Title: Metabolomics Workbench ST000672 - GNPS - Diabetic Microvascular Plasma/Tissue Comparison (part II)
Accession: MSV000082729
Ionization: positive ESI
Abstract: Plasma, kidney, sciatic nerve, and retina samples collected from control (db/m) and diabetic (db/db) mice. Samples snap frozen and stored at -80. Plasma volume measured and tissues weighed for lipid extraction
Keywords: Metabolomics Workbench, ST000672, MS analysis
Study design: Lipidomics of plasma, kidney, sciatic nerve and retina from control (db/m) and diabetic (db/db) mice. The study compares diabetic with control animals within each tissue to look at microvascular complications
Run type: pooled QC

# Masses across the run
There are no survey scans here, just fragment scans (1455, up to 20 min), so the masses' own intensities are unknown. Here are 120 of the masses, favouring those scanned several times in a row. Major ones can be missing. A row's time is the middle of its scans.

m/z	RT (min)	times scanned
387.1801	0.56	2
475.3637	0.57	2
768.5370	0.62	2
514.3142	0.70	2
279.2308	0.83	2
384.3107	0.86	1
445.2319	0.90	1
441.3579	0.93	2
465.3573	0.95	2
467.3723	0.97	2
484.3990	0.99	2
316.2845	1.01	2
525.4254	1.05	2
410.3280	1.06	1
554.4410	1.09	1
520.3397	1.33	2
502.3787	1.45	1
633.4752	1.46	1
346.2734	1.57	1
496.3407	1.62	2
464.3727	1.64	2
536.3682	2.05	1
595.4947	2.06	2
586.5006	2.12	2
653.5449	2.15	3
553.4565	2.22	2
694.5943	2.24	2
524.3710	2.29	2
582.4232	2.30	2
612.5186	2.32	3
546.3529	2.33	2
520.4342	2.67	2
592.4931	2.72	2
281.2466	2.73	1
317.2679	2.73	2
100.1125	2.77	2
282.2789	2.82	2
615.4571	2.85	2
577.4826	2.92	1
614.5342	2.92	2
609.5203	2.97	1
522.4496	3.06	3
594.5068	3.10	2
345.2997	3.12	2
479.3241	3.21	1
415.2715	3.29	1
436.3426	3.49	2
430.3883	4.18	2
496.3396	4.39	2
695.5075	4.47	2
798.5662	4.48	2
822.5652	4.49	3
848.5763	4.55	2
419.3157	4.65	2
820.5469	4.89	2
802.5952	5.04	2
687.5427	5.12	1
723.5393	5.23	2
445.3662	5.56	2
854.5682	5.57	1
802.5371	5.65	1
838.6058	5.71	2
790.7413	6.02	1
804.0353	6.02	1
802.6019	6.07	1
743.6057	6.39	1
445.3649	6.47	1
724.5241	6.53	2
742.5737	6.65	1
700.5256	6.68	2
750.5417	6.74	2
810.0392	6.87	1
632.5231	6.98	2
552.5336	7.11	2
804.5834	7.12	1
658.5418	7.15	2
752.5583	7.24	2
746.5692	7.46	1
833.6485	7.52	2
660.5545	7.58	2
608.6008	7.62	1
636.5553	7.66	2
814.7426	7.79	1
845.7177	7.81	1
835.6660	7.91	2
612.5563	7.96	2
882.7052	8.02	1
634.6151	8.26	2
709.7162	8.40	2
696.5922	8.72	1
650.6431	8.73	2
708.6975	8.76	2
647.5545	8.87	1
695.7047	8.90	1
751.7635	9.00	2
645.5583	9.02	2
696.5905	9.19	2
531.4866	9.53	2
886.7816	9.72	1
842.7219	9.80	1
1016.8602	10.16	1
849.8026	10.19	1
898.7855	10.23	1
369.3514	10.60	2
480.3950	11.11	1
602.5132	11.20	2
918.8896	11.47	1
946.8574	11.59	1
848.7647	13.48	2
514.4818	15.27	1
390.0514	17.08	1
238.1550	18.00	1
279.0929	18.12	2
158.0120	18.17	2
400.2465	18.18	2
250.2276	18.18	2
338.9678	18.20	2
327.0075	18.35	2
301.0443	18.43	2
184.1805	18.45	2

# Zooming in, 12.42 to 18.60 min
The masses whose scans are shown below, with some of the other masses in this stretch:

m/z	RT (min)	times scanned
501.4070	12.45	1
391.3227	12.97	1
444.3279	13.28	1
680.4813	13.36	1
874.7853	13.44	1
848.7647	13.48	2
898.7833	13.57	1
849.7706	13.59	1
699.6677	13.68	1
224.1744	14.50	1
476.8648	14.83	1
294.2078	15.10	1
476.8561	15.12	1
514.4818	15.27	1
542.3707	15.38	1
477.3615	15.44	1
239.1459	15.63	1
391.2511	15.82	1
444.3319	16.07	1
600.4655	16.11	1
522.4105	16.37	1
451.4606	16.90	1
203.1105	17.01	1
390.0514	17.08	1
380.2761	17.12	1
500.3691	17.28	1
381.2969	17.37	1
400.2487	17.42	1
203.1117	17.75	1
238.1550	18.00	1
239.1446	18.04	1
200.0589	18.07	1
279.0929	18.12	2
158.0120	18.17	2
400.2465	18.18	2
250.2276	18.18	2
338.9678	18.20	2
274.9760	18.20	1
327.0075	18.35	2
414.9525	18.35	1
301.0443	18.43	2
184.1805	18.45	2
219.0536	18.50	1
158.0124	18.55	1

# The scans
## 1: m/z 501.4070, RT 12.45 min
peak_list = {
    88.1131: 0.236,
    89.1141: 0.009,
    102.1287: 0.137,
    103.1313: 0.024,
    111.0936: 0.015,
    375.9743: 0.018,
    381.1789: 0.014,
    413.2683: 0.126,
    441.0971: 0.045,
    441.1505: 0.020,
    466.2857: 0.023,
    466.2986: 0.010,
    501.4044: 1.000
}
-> By mass alone: 102.1287 C6H16N+, 88.1131 C5H14N+.

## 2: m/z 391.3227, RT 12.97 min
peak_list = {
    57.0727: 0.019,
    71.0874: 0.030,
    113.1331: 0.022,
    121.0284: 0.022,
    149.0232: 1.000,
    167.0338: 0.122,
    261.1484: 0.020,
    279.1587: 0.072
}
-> C25H43O3+; most likely C25H42O3 as [M+H]+. No structure assigned.

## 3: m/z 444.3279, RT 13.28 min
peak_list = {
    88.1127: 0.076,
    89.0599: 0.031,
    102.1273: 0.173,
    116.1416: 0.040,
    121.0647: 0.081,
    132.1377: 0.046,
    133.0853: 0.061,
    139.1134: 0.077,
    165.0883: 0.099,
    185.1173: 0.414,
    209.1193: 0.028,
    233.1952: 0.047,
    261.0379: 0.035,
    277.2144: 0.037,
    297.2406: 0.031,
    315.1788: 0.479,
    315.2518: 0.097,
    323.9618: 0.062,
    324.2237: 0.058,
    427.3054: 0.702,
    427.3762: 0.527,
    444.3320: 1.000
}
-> By mass alone: 132.1377 C7H18NO+, 102.1273 C6H16N+, 88.1127 C5H14N+.

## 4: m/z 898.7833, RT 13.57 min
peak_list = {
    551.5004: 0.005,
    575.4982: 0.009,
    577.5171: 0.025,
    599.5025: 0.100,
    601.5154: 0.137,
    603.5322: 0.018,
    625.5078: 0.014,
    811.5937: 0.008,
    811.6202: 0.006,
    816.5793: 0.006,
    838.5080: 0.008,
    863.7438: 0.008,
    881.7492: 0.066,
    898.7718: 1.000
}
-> Ion formula C57H104NO6+; adduct and structure open.

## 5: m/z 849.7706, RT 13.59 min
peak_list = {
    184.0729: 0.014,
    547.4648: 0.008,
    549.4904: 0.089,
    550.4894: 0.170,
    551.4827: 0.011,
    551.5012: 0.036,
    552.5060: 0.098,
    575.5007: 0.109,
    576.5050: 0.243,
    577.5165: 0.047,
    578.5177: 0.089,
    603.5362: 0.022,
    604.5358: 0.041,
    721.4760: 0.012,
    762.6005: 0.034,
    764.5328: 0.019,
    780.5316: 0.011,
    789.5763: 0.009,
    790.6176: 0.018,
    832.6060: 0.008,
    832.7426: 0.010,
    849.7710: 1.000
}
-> Ion formula C53H102NO6+; adduct and structure open. What was isolated is the M+1 isotope of that ion.

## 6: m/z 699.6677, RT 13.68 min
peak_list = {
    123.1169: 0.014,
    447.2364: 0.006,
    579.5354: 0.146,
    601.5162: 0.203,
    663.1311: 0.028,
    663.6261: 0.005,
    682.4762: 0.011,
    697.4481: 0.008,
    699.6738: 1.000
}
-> Likely inorganic or metal-containing ion.

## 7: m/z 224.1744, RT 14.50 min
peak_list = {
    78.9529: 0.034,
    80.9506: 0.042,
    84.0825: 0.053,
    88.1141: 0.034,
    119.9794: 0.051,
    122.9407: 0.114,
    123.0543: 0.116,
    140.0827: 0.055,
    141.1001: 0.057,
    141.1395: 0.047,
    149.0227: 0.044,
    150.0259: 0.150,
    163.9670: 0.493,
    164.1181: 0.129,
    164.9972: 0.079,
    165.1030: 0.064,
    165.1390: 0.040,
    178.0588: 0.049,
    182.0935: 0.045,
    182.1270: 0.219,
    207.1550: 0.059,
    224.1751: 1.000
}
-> Mass differences fit C3H6 to 182.1270. By mass alone: 165.1390 C10H17N2+, 164.1181 C9H14N3+, 141.1395 C8H17N2+.

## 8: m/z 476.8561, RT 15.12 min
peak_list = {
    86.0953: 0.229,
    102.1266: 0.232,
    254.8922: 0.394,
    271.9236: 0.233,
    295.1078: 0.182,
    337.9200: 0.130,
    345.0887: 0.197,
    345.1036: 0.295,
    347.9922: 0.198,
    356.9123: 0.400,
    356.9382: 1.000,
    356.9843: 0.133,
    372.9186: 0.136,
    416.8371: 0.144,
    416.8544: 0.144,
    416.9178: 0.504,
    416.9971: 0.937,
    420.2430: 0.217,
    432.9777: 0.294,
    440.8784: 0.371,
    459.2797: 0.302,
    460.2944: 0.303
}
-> Mass differences fit C2H4O2 to 416.8371.

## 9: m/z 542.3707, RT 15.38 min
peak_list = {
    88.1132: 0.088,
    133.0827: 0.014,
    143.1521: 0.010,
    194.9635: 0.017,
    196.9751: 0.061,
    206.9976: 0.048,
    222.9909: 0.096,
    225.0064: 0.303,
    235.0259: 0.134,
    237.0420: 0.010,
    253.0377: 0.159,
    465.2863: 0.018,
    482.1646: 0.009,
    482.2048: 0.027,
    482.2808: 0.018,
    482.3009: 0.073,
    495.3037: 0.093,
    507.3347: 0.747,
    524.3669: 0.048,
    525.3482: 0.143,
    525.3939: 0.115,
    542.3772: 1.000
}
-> Mass differences fit NH3 to 525.3482, H2O + NH3 to 507.3347. By mass alone: 88.1132 C5H14N+. Candidate ion formulas, none certain: C26H56NO8S+, score 0.18.

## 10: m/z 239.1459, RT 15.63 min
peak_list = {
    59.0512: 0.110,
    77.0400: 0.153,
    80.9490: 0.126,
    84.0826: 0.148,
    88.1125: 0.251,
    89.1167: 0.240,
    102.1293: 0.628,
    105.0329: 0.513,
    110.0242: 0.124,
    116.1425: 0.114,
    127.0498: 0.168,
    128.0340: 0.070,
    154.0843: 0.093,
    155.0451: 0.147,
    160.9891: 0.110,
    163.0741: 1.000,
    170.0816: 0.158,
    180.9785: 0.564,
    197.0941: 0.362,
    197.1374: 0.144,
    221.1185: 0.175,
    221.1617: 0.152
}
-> Not annotated.

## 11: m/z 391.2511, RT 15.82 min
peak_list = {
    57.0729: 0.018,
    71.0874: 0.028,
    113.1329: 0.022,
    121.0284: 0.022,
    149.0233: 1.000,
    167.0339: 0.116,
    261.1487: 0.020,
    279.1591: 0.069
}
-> Candidate ion formulas, none certain: C20H39O5S+, score 0.18.

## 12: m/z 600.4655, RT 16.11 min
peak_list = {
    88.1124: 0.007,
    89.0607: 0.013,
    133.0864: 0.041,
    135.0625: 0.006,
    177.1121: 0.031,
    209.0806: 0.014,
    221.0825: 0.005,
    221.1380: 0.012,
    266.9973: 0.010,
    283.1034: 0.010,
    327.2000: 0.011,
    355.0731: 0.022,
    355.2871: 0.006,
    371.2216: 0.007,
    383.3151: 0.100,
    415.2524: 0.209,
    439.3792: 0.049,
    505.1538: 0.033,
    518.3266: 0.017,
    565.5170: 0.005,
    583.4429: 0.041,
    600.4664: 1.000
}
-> Tentatively Polidocanol, CCCCCCCCCCCCOCCOCCOCCOCCOCCOCCOCCOCCOCCO or a related isomer (C30H62O10, [M+NH4]+). Likely class: Organooxygen compounds.
Peak formulas, by exact mass:
  89.0607 C4H9O2+
  133.0864 C6H13O3+
  177.1121 C8H17O4+
  209.0806 C11H13O4+
  221.1380 C10H21O5+
  283.1034 C10H19O9+
  327.2000 C14H31O8+
  415.2524 C18H39O10+
  439.3792 C27H51O4+
  583.4429 C30H63O10+
  600.4664 C30H66NO10+ (precursor)

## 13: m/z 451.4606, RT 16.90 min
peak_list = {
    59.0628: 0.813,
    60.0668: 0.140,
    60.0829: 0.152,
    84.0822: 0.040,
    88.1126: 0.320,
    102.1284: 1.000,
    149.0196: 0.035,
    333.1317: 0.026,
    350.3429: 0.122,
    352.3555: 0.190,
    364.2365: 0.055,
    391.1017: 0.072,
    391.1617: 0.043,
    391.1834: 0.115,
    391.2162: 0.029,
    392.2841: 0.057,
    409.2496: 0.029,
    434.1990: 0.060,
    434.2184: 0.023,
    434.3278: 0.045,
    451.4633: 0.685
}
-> By mass alone: 102.1284 C6H16N+, 88.1126 C5H14N+.

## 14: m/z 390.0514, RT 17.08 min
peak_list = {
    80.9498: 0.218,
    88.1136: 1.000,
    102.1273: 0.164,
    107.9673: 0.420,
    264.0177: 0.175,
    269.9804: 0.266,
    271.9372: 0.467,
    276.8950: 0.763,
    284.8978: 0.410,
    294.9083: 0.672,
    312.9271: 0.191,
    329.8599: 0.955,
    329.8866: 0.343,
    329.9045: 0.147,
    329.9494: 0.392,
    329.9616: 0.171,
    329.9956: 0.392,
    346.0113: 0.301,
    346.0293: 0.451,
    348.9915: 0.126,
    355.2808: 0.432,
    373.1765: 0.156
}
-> Tentative composition C17H14Cl2N5O2+.

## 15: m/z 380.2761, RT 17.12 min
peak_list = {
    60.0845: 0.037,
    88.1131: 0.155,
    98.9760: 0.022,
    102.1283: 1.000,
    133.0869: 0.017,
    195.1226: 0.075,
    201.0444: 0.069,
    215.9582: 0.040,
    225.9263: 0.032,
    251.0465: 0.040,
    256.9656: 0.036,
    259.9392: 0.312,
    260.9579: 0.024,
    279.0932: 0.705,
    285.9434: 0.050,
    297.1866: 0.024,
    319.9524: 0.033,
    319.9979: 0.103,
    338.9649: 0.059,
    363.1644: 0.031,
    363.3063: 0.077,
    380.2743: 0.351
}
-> By mass alone: 102.1283 C6H16N+, 88.1131 C5H14N+.

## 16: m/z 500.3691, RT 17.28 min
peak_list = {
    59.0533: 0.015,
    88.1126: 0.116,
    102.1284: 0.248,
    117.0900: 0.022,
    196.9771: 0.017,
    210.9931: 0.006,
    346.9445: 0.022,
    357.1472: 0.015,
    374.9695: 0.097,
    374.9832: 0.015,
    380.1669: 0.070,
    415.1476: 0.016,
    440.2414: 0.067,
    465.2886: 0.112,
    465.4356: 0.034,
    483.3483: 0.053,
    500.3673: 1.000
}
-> By mass alone: 102.1284 C6H16N+, 88.1126 C5H14N+.

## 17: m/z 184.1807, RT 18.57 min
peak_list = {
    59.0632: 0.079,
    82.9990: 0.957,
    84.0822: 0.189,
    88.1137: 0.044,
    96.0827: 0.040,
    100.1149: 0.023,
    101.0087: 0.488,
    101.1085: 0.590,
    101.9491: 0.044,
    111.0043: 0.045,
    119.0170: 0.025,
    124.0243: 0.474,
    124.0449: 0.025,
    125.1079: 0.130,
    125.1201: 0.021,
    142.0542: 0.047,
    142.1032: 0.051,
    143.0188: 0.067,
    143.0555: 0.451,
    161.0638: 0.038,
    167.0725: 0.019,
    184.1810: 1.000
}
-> Tentative composition C10H22N3+. This spectrum alone may not be enough to confirm it.

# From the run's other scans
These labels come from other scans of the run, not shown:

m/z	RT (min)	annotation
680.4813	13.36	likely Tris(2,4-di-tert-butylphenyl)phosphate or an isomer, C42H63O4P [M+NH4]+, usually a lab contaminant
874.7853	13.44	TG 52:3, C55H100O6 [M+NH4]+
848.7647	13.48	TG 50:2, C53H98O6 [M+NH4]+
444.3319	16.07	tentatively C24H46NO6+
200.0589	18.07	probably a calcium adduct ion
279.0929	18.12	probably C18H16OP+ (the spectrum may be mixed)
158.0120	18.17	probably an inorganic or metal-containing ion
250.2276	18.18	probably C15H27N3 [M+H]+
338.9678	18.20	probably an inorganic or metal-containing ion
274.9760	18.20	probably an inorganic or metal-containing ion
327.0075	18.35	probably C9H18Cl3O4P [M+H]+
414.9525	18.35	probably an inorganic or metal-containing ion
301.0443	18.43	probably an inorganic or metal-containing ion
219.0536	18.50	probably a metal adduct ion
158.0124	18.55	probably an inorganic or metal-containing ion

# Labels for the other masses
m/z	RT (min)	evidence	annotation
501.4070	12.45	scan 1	unknown
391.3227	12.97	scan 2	probably C25H42O3 [M+H]+
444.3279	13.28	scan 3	unknown
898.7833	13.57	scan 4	probably C57H104NO6+
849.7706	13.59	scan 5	perhaps an isotope peak of C53H102NO6+
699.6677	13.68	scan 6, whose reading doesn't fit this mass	unknown
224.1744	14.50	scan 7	unknown
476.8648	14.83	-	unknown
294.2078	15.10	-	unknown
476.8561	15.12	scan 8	unknown
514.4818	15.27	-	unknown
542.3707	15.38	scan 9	unknown
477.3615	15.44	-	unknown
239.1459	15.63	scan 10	unknown
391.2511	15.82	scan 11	unknown
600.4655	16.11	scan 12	tentatively Polidocanol or an isomer, C30H62O10 [M+NH4]+, usually a lab contaminant
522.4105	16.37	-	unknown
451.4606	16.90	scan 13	unknown
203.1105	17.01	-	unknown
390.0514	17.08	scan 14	tentatively C17H14Cl2N5O2+
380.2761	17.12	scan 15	unknown
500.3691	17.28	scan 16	unknown
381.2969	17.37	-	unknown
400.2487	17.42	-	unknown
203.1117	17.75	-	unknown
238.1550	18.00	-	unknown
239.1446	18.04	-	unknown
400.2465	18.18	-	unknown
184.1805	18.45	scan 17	tentatively C10H22N3+